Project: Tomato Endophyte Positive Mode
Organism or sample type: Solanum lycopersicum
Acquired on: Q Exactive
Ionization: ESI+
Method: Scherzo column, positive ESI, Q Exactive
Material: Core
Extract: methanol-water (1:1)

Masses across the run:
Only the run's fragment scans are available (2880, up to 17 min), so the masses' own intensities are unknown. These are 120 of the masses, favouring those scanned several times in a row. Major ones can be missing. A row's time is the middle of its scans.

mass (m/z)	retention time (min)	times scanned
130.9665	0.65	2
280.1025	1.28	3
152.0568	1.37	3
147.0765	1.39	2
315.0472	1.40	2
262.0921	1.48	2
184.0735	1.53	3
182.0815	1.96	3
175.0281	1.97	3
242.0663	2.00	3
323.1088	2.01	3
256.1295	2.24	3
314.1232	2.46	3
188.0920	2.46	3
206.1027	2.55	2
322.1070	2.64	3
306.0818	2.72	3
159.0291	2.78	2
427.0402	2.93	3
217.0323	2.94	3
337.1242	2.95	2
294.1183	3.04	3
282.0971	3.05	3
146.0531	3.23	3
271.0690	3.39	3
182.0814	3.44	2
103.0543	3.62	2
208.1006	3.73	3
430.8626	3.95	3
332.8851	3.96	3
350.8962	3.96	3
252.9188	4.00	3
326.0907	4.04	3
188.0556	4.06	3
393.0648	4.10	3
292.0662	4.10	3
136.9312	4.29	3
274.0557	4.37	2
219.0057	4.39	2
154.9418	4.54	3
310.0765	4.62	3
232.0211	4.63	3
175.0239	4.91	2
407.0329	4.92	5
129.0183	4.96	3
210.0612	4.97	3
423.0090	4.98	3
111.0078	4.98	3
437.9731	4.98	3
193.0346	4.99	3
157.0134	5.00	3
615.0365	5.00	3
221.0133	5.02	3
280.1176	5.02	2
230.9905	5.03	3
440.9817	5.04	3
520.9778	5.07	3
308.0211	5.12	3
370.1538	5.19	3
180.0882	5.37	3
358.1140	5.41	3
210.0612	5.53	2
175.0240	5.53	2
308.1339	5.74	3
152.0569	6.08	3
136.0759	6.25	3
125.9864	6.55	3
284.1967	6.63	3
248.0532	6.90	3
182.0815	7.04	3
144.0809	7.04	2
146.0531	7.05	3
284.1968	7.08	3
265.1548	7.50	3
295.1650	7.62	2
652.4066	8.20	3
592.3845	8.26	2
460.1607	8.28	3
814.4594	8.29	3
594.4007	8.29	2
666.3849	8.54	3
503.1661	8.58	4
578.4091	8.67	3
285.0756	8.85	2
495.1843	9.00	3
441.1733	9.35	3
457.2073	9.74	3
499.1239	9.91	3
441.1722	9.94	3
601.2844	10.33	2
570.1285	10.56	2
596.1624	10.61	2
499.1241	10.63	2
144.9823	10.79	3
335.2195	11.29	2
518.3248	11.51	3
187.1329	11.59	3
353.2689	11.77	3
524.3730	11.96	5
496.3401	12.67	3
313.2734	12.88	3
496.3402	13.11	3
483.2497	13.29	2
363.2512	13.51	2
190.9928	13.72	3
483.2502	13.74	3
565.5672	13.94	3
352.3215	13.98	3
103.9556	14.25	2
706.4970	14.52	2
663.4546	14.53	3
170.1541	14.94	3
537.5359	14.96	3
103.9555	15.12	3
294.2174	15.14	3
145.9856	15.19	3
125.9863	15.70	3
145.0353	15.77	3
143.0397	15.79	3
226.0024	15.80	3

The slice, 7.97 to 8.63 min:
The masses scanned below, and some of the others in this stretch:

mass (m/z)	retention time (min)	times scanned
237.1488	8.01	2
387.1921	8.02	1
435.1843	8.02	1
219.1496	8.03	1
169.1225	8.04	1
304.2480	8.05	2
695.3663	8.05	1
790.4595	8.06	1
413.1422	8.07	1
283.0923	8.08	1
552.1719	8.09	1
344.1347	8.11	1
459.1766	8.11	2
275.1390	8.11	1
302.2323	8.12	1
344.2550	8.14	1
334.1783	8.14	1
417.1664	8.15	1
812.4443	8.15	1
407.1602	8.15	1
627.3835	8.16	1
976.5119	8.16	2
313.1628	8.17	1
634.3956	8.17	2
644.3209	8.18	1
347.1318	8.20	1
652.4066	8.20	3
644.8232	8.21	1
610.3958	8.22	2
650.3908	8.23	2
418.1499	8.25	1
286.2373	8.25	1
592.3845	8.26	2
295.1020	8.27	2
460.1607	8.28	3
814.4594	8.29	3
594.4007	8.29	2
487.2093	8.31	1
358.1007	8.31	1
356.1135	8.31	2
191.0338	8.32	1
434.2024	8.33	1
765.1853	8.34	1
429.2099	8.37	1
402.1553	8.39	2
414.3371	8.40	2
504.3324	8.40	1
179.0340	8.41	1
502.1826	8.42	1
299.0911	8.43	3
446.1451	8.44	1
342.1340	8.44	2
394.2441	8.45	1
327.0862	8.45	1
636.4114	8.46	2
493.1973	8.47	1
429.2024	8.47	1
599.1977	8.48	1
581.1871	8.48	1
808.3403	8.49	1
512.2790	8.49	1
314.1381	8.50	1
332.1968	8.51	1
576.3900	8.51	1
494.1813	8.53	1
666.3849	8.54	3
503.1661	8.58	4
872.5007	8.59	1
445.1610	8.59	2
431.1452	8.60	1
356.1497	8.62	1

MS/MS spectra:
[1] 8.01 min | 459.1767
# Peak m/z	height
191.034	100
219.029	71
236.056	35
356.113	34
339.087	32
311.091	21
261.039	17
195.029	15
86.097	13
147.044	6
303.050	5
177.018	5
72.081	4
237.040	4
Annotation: Tentative formulas, best first: C23H27N2O8+ 0.55. If right, neutral C23H26N2O8, [M+H]+. Under C23H27N2O8+: fragments: 356.113 C19H18NO6+, 339.087 C19H15O6+, 311.091 C18H15O5+, 303.050 C15H11O7+, 261.039 C13H9O6+, 237.040 C11H9O6+, 236.056 C11H10NO5+, 219.029 C11H7O5+, 195.029 C9H7O5+, 191.034 C10H7O4+, 177.018 C9H5O4+, 147.044 C9H7O2+, 86.097 C5H12N+, 72.081 C4H10N+. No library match.

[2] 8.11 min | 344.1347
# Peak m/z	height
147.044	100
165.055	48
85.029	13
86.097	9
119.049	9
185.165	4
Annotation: Composition C15H22NO8+; not identified further. Estimated probability 1.00. Likely class: Organooxygen compounds.
Assigned peaks: 85.029 = C4H5O2+; 119.049 = C8H7O+; 147.044 = C9H7O2+ (loss of C6H15NO6); 165.055 = C9H9O3+ (loss of C6H13NO5)

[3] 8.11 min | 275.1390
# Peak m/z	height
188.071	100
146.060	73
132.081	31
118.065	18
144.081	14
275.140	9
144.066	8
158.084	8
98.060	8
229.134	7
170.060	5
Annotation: [M+H]+ of C15H18N2O3; a weak lead is 3-(1H-indol-3-yl)-2-(2-methylpropanamido)propanoic acid, CC(C)C(=O)NC(Cc1c[nH]c2ccccc12)C(=O)O or something close to it. Estimated probability 0.52. Likely class: Indoles and derivatives.
Assigned peaks: 98.060 = C5H8NO+ (loss of C10H11NO2); 118.065 = C8H8N+ (loss of C7H11NO3); 132.081 = C9H10N+ (loss of C6H9NO3); 144.066 = C6H10NO3+ (loss of C9H9N); 144.081 = C10H10N+ (loss of C5H9NO3); 146.060 = C9H8NO+ (loss of C6H11NO2); 170.060 = C11H8NO+ (loss of C4H11NO2); 188.071 = C11H10NO2+ (loss of C4H9NO); 229.134 = C14H17N2O+ (loss of CH2O2); 275.140 = C15H19N2O3+ (precursor)

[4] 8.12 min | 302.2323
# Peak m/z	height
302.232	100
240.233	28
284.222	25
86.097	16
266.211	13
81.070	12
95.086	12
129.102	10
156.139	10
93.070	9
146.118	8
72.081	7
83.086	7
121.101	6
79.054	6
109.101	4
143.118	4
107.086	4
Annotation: Best ion formula, uncertain: C16H32NO4+. This scan alone may not settle the call. Estimated probability 0.86.
Assigned peaks: 72.081 = C4H10N+; 79.054 = C6H7+; 81.070 = C6H9+; 83.086 = C6H11+; 86.097 = C5H12N+; 93.070 = C7H9+; 95.086 = C7H11+; 107.086 = C8H11+; 109.101 = C8H13+ (loss of C8H19NO4); 121.101 = C9H13+; 146.118 = C7H16NO2+ (loss of C9H16O2); 156.139 = C9H18NO+ (loss of C7H14O3); 240.233 = C15H30NO+ (loss of CH2O3); 266.211 = C16H28NO2+ (loss of 2 H2O); 284.222 = C16H30NO3+ (loss of H2O); 302.232 = C16H32NO4+ (precursor)

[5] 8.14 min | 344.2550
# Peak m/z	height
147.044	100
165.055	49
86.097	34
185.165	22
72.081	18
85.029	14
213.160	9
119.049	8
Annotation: Ion C17H34N3O4+, likely [M+H]+ of C17H33N3O4; structure open. This scan alone may not settle the call. Estimated probability 0.72.
Assigned peaks: 72.081 = C4H10N+; 85.029 = C4H5O2+; 86.097 = C5H12N+; 119.049 = C8H7O+; 147.044 = C9H7O2+; 165.055 = C9H9O3+; 185.165 = C10H21N2O+ (loss of C7H13NO3); 213.160 = C11H21N2O2+ (loss of C6H13NO2)

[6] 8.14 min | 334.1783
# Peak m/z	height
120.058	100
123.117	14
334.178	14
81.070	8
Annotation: Ion C16H29ClNO4+, likely [M+H]+ of C16H28ClNO4; structure open. Estimated probability 0.77.
Chance of each structure for C16H28ClNO4 [M+H]+: CC1(C)CC(OC(=O)CCCC(=O)O)CC(C)(C)N1CCCl (in silico) 0.14; something else 0.86
Assigned peaks: 81.070 = C6H9+; 120.058 = C5H11ClN+; 123.117 = C9H15+; 334.178 = C16H29ClNO4+ (precursor)

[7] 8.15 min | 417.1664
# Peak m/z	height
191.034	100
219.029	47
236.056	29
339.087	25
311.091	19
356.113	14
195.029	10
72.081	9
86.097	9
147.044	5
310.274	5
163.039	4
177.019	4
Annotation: Best ion formula, uncertain: C21H25N2O7+. Estimated probability 0.76.
Assigned peaks: 72.081 = C4H10N+; 86.097 = C5H12N+; 147.044 = C9H7O2+; 163.039 = C9H7O3+; 177.019 = C9H5O4+; 191.034 = C10H7O4+; 195.029 = C9H7O5+; 219.029 = C11H7O5+ (loss of C10H18N2O2); 236.056 = C11H10NO5+ (loss of C10H15NO2); 311.091 = C18H15O5+ (loss of C3H10N2O2); 339.087 = C19H15O6+; 356.113 = C19H18NO6+ (loss of C2H7NO)

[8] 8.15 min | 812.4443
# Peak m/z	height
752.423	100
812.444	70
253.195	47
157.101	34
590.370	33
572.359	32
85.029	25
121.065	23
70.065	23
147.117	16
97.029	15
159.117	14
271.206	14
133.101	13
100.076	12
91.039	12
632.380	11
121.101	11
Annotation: Best ion formula, uncertain: C41H66NO15+. Estimated probability 0.77.
Assigned peaks: 70.065 = C4H8N+; 85.029 = C4H5O2+; 91.039 = C3H7O3+; 97.029 = C5H5O2+; 100.076 = C5H10NO+; 121.065 = C8H9O+; 121.101 = C9H13+; 133.101 = C10H13+; 147.117 = C11H15+; 157.101 = C12H13+; 159.117 = C12H15+; 253.195 = C19H25+; 271.206 = C19H27O+; 572.359 = C33H50NO7+; 590.370 = C33H52NO8+; 632.380 = C35H54NO9+ (loss of C6H12O6); 752.423 = C39H62NO13+ (loss of C2H4O2); 812.444 = C41H66NO15+ (precursor)

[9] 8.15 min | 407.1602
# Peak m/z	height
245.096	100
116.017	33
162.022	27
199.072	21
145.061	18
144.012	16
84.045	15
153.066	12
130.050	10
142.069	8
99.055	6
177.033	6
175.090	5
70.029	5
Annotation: Best ion formula, uncertain: C15H27N4O7S+. Estimated probability 0.53.
Assigned peaks: 70.029 = C3H4NO+; 84.045 = C4H6NO+; 99.055 = C4H7N2O+; 116.017 = C4H6NOS+; 130.050 = C5H8NO3+; 142.069 = C7H12NS+; 144.012 = C5H6NO2S+; 145.061 = C5H9N2O3+; 153.066 = C7H9N2O2+; 162.022 = C5H8NO3S+; 175.090 = C7H15N2OS+; 199.072 = C8H11N2O4+; 245.096 = C10H17N2O3S+ (loss of C5H10N2O4)

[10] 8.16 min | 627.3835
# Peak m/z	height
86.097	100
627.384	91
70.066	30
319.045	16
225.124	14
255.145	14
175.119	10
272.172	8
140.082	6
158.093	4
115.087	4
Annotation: Best ion formula, uncertain: C28H51N8O8+. Estimated probability 0.81.
Assigned peaks: 70.066 = C4H8N+; 86.097 = C5H12N+; 115.087 = C5H11N2O+; 140.082 = C6H10N3O+; 158.093 = C6H12N3O2+; 175.119 = C6H15N4O2+; 225.124 = C11H17N2O3+; 272.172 = C11H22N5O3+; 319.045 = C15H11O8+; 627.384 = C28H51N8O8+ (precursor)

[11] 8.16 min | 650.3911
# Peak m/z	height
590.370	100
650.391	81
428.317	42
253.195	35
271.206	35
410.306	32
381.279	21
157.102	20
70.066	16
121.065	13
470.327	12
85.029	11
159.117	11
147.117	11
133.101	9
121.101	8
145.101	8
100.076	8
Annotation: Ion C35H56NO10+, likely [M+H]+ of C35H55NO10; structure open. Estimated probability 0.97. Likely class: Steroids and steroid derivatives.
Assigned peaks: 70.066 = C4H8N+; 85.029 = C4H5O2+; 100.076 = C5H10NO+; 121.065 = C8H9O+; 121.101 = C9H13+; 133.101 = C10H13+; 145.101 = C11H13+; 147.117 = C11H15+; 157.102 = C12H13+; 159.117 = C12H15+; 253.195 = C19H25+; 271.206 = C19H27O+; 381.279 = C26H37O2+; 410.306 = C27H40NO2+; 428.317 = C27H42NO3+; 470.327 = C29H44NO4+ (loss of C6H12O6); 590.370 = C33H52NO8+ (loss of C2H4O2); 650.391 = C35H56NO10+ (precursor)

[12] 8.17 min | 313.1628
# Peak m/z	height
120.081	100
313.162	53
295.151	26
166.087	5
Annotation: Losses from the precursor: H2O to 295.151. Fragments with one fitting formula: 120.081 C8H10N+. Commonly read as 120.081 (phenylalanine immonium), though other structures fit. Formula: undetermined. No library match.

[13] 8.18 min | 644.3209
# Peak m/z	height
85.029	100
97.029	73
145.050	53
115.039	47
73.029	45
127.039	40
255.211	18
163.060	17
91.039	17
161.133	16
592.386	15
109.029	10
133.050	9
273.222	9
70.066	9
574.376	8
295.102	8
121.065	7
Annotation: Fragments with one fitting formula: 161.133 C12H17+, 127.039 C6H7O3+, 121.065 C8H9O+, 115.039 C5H7O3+, 109.029 C6H5O2+, 97.029 C5H5O2+, 91.039 C3H7O3+, 85.029 C4H5O2+, 73.029 C3H5O2+, 70.066 C4H8N+. Tentative formulas, best first: C38H46NO8+ 0.14. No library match.

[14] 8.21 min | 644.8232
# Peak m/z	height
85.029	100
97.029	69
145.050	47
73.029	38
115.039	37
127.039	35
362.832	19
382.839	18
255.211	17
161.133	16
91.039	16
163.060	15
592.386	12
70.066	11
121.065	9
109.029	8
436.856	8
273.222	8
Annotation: Fragments with one fitting formula: 161.133 C12H17+, 127.039 C6H7O3+, 121.065 C8H9O+, 115.039 C5H7O3+, 109.029 C6H5O2+, 97.029 C5H5O2+, 91.039 C3H7O3+, 85.029 C4H5O2+, 73.029 C3H5O2+, 70.066 C4H8N+. Formula: undetermined. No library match.

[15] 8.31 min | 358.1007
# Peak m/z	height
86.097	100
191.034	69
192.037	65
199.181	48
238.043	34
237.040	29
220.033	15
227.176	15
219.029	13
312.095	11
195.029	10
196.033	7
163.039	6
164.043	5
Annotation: Losses from the precursor: CH2O2 to 312.095. Fragments with one fitting formula: 86.097 C5H12N+. Commonly read as 86.097 (leucine or isoleucine immonium), though other structures fit. Tentative formulas, best first: C15H17N3NaO6+ 0.15. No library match.

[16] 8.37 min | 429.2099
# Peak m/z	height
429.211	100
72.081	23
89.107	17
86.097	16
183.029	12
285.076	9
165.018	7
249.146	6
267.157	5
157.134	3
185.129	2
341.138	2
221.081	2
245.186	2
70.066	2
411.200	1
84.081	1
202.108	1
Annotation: Losses from the precursor: C6H10O5 to 267.157, C6H12O6 to 249.146. Fragments with one fitting formula: 157.134 C8H17N2O+, 89.107 C4H13N2+, 86.097 C5H12N+, 84.081 C5H10N+, 72.081 C4H10N+, 70.066 C4H8N+. Commonly read as 86.097 (leucine or isoleucine immonium), though other structures fit. Tentative formulas, best first: C17H29N6O7+ 0.15. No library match.

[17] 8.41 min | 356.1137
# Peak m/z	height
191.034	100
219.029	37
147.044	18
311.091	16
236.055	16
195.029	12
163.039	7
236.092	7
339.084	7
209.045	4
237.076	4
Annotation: [M+H]+ of C19H17NO6; a weak lead is O=C1CCC(c2c(O)cc3c(c2O)C(=O)CC(c2ccc(O)cc2)O3)N1 or something close to it. Estimated probability 0.52. Likely class: Flavonoids.
Chance of each structure for C19H17NO6 [M+H]+: O=C1CCC(c2c(O)cc3c(c2O)C(=O)CC(c2ccc(O)cc2)O3)N1 0.44; O=C1CCC(c2c(O)cc(O)c3c2OC(c2ccc(O)cc2)CC3=O)N1 0.19; something else 0.37
Assigned peaks: 147.044 = C9H7O2+; 163.039 = C9H7O3+ (loss of C10H11NO3); 191.034 = C10H7O4+ (loss of C9H11NO2); 195.029 = C9H7O5+ (loss of C10H11NO); 209.045 = C10H9O5+ (loss of C9H9NO); 219.029 = C11H7O5+ (loss of C8H11NO); 236.055 = C11H10NO5+ (loss of C8H8O); 236.092 = C12H14NO4+ (loss of C7H4O2); 237.076 = C12H13O5+ (loss of C7H5NO); 311.091 = C18H15O5+ (loss of CH3NO)

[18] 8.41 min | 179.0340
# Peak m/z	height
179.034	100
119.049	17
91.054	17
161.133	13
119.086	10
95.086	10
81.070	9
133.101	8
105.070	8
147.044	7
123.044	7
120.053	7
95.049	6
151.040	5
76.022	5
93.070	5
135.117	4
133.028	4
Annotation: Composition C9H7O4+; not identified further.

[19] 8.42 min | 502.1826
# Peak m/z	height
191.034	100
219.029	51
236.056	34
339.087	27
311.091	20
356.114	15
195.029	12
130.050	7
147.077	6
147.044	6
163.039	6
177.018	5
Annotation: Fragments with one fitting formula: 147.077 C5H11N2O3+, 130.050 C5H8NO3+. Tentative formulas, best first: C24H28N3O9+ 0.36. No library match.

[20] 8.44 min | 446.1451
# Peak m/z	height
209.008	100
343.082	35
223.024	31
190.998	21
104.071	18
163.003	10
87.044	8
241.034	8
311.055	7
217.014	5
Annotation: Formula only (level 4): ion C22H24NO9+; adduct uncertain.
Assigned peaks: 87.044 = C4H7O2+; 209.008 = C9H5O6+; 223.024 = C10H7O6+; 241.034 = C10H9O7+; 311.055 = C17H11O6+ (loss of C5H13NO3); 343.082 = C18H15O7+ (loss of C4H9NO2)

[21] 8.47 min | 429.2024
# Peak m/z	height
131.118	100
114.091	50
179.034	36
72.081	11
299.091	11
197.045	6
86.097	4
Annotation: Tentative formulas, best first: C23H29N2O6+ 0.68. If right, neutral C23H28N2O6, [M+H]+. Under C23H29N2O6+: fragment formulas: 299.091 C17H15O5+, 197.045 C9H9O5+, 179.034 C9H7O4+, 131.118 C6H15N2O+, 114.091 C6H12NO+, 86.097 C5H12N+, 72.081 C4H10N+. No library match.

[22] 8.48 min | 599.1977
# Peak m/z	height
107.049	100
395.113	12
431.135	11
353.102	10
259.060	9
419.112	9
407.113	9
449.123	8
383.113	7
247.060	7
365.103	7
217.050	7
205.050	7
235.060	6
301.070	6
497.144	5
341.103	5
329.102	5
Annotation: [M+H]+ of C27H34O15, probably Phloretin + C-Hex, C-Hex, O=C(CCc1ccc(O)cc1)c1c(O)c(C2OC(CO)C(O)C(O)C2O)c(O)c(C2OC(CO)C(O)C(O)C2O)c1O. Estimated probability 0.73. Likely class: Linear 1,3-diarylpropanoids.
Chance of each structure for C27H34O15 [M+H]+: Phloretin + C-Hex, C-Hex, O=C(CCc1ccc(O)cc1)c1c(O)c(C2OC(CO)C(O)C(O)C2O)c(O)c(C2OC(CO)C(O)C(O)C2O)c1O 0.73; O=C(CCc1cc(C2OC(CO)C(O)C(O)C2O)c(O)c(C2OC(CO)C(O)C(O)C2O)c1)c1c(O)cc(O)cc1O 0.04; something else 0.23
Assigned peaks: 107.049 = C7H7O+ hydroxybenzyl; 205.050 = C11H9O4+; 217.050 = C12H9O4+; 235.060 = C12H11O5+; 247.060 = C13H11O5+; 259.060 = C14H11O5+; 301.070 = C16H13O6+; 329.102 = C18H17O6+; 341.103 = C19H17O6+; 419.112 = C24H19O7+; 431.135 = C22H23O9+ (loss of C5H12O6); 449.123 = C25H21O8+; 497.144 = C26H25O10+

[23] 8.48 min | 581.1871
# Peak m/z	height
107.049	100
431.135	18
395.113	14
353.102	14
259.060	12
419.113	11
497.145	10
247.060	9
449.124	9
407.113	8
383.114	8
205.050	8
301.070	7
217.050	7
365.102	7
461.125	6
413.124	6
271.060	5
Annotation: Ion C27H33O14+, likely [M+H]+ of C27H32O14; structure open. Estimated probability 0.78.
Chance of each structure for C27H34O15 [M+H-H2O]+: Phloretin + C-Hex, C-Hex, O=C(CCc1ccc(O)cc1)c1c(O)c(C2OC(CO)C(O)C(O)C2O)c(O)c(C2OC(CO)C(O)C(O)C2O)c1O 0.10; something else 0.90
Assigned peaks: 107.049 = C7H7O+; 205.050 = C11H9O4+; 217.050 = C12H9O4+; 247.060 = C13H11O5+; 259.060 = C14H11O5+; 271.060 = C15H11O5+; 301.070 = C16H13O6+; 353.102 = C20H17O6+; 383.114 = C21H19O7+ (loss of C6H14O7); 413.124 = C22H21O8+ (loss of C5H12O6); 419.113 = C24H19O7+; 431.135 = C22H23O9+ (loss of C5H10O5); 449.124 = C25H21O8+; 461.125 = C26H21O8+; 497.145 = C26H25O10+

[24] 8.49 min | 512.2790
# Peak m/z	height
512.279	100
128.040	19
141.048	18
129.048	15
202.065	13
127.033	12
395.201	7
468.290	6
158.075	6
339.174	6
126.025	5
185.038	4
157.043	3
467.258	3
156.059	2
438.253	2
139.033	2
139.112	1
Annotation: Losses from the precursor: CO2 to 468.290, CH3NO to 467.258. Fragments with one fitting formula: 139.112 C9H15O+. Tentative formulas, best first: C25H42N3O6S+ 0.33. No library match.

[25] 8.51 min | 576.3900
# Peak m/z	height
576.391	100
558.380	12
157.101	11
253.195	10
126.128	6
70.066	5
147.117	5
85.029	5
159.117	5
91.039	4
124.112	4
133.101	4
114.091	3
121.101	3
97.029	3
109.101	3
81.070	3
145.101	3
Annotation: Composition C33H54NO7+; not identified further. Estimated probability 1.00. Likely class: Steroids and steroid derivatives.
Assigned peaks: 70.066 = C4H8N+; 81.070 = C6H9+; 85.029 = C4H5O2+; 91.039 = C3H7O3+; 97.029 = C5H5O2+; 109.101 = C8H13+; 114.091 = C6H12NO+; 121.101 = C9H13+; 124.112 = C8H14N+; 126.128 = C8H16N+; 133.101 = C10H13+; 145.101 = C11H13+; 147.117 = C11H15+; 157.101 = C12H13+; 159.117 = C12H15+; 253.195 = C19H25+; 558.380 = C33H52NO6+ (loss of H2O); 576.391 = C33H54NO7+ (precursor)

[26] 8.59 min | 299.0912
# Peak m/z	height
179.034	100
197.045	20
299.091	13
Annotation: Best ion formula, uncertain: C17H15O5+. Estimated probability 0.51.
Assigned peaks: 179.034 = C9H7O4+ (loss of C8H8O); 197.045 = C9H9O5+ (loss of C8H6); 299.091 = C17H15O5+ (precursor)

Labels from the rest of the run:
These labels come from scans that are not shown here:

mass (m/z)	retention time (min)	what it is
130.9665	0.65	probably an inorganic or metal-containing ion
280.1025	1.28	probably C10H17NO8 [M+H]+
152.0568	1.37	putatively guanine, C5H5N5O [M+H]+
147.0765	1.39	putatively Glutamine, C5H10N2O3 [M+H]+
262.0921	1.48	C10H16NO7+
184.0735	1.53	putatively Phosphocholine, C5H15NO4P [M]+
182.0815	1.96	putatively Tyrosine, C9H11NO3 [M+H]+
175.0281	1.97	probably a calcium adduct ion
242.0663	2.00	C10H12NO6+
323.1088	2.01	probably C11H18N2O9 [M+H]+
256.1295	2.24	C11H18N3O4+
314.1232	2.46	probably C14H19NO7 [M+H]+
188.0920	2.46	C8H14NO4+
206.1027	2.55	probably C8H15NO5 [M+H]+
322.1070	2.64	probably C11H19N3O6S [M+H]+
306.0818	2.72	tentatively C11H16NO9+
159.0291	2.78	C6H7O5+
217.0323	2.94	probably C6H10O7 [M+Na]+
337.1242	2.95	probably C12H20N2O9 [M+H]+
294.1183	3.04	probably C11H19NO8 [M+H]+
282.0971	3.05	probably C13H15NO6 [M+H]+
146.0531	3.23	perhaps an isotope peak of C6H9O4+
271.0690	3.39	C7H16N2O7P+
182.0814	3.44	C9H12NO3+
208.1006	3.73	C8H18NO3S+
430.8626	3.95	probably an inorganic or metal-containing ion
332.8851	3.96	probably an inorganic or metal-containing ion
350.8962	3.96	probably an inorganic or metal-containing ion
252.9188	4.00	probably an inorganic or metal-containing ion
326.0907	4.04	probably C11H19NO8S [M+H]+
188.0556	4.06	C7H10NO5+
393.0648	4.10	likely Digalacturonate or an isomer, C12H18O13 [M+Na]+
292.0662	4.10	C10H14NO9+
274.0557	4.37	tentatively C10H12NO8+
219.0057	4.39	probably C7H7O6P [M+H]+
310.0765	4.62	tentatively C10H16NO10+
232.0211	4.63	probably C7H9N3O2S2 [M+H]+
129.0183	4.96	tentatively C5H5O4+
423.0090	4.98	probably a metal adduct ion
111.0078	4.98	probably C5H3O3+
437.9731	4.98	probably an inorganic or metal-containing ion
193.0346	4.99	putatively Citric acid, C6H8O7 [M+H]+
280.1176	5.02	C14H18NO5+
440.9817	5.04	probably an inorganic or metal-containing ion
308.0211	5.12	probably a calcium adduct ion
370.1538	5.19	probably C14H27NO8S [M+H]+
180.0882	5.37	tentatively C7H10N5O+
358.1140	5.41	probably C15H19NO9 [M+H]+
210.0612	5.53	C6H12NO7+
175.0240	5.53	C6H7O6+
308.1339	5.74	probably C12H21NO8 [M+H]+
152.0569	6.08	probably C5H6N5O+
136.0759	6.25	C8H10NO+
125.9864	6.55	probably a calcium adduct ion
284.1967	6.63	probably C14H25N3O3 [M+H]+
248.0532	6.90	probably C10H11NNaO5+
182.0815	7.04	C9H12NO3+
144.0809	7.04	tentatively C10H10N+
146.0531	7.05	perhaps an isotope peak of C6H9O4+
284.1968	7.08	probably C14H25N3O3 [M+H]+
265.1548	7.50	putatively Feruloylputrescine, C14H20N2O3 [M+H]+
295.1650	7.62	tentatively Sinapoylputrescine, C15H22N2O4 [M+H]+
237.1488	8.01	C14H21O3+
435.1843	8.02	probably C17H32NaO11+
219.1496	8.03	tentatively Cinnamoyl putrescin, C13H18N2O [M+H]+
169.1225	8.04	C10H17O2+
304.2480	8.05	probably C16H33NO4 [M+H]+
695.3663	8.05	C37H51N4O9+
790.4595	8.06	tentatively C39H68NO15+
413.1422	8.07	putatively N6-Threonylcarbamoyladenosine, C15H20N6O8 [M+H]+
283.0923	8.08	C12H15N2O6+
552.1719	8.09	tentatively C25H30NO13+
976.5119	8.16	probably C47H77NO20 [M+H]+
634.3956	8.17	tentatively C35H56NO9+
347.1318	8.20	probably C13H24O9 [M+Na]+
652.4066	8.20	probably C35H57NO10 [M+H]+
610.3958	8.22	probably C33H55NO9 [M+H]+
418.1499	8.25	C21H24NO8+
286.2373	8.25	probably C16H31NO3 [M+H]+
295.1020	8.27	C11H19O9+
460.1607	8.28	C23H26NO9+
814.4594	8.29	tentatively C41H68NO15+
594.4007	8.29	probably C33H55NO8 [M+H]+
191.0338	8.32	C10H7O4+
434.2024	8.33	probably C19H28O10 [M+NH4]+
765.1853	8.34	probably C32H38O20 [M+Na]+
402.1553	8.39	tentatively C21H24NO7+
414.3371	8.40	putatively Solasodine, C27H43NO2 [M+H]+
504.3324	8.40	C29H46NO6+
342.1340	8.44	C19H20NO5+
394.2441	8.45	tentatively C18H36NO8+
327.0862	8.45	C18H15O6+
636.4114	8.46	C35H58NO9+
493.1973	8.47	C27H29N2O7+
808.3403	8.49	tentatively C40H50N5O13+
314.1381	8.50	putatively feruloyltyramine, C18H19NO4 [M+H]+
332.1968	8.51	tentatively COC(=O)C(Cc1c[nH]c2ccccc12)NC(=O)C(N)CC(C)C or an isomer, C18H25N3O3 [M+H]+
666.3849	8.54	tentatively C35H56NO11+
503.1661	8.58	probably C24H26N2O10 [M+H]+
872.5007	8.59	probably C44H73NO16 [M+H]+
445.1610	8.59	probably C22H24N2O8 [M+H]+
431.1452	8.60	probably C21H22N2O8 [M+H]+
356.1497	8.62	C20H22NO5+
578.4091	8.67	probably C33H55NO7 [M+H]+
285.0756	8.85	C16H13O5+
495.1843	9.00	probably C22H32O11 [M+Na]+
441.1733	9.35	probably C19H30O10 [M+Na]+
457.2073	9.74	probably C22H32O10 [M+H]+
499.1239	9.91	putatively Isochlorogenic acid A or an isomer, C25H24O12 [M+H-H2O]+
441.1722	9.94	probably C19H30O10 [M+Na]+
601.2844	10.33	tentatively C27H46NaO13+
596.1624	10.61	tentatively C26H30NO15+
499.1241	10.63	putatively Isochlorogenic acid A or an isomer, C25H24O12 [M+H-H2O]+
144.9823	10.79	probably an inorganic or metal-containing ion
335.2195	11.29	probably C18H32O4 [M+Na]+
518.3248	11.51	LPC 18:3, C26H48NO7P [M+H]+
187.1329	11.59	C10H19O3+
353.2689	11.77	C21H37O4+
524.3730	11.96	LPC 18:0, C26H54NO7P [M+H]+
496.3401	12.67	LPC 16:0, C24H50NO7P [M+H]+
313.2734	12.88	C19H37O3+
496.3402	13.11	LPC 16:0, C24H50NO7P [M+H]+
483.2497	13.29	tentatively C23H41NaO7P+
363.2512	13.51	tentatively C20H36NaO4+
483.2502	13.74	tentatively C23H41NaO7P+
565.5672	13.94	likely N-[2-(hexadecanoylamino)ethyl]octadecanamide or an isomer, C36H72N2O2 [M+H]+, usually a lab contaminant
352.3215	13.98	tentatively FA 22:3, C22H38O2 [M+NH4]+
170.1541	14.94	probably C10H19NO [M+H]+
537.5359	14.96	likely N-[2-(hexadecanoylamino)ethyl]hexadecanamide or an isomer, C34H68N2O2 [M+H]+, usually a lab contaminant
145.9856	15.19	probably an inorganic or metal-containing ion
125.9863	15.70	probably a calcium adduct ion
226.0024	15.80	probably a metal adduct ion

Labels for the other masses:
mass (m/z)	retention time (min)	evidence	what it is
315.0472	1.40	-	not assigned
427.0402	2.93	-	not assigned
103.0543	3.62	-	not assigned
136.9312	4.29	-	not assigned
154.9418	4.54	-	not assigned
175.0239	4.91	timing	probably [M+H-H2O]+ of the molecule that gives 193.0346 (putatively Citric acid)
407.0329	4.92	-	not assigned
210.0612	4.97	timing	probably [M+NH4]+ of the molecule that gives 193.0346 (putatively Citric acid)
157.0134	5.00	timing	probably [M+H-2H2O]+ of the molecule that gives 193.0346 (putatively Citric acid)
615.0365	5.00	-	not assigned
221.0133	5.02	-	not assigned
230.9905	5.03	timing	probably [M+K]+ of the molecule that gives 193.0346 (putatively Citric acid)
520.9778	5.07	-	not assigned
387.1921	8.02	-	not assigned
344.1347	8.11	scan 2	C15H22NO8+
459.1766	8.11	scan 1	not assigned
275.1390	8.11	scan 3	tentatively 3-(1H-indol-3-yl)-2-(2-methylpropanamido)propanoic acid or an isomer, C15H18N2O3 [M+H]+
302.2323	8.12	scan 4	tentatively C16H32NO4+
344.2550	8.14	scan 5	probably C17H33N3O4 [M+H]+
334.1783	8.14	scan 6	probably C16H28ClNO4 [M+H]+
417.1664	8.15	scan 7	tentatively C21H25N2O7+
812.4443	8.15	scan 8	tentatively C41H66NO15+
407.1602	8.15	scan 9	tentatively C15H27N4O7S+
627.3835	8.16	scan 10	tentatively C28H51N8O8+
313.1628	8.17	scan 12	not assigned
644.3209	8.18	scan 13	not assigned
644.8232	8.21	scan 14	not assigned
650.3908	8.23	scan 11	probably C35H55NO10 [M+H]+
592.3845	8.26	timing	probably [M+H-H2O]+ of the molecule that gives 610.3958 (C33H55NO9)
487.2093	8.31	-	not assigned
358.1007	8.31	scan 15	not assigned
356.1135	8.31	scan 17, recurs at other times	tentatively O=C1CCC(c2c(O)cc3c(c2O)C(=O)CC(c2ccc(O)cc2)O3)N1 or an isomer, C19H17NO6 [M+H]+ (perhaps background, or a peak's tail)
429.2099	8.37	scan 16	not assigned
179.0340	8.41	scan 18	probably C9H7O4+
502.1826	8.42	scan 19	not assigned
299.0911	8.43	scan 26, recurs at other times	tentatively C17H15O5+ (perhaps background, or a peak's tail)
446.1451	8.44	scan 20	C22H24NO9+
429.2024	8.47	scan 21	not assigned
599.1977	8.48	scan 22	likely Phloretin + C-Hex, C-Hex, C27H34O15 [M+H]+
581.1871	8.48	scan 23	probably C27H32O14 [M+H]+
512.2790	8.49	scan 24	not assigned
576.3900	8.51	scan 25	C33H54NO7+
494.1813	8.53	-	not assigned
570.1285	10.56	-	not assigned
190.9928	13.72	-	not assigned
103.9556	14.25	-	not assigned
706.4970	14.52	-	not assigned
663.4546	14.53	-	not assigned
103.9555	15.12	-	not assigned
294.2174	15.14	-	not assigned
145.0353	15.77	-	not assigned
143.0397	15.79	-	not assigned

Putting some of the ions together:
- At 4.99 min, 5 masses probably come from one molecule, putatively Citric acid (C6H8O7): 193.0346 [M+H]+, 210.0612 [M+NH4]+, 230.9905 [M+K]+, 175.0239 [M+H-H2O]+ and 157.0134 [M+H-2H2O]+.
- At 8.22 min, 2 masses probably come from one molecule, C33H55NO9: 610.3958 [M+H]+ and 592.3845 [M+H-H2O]+.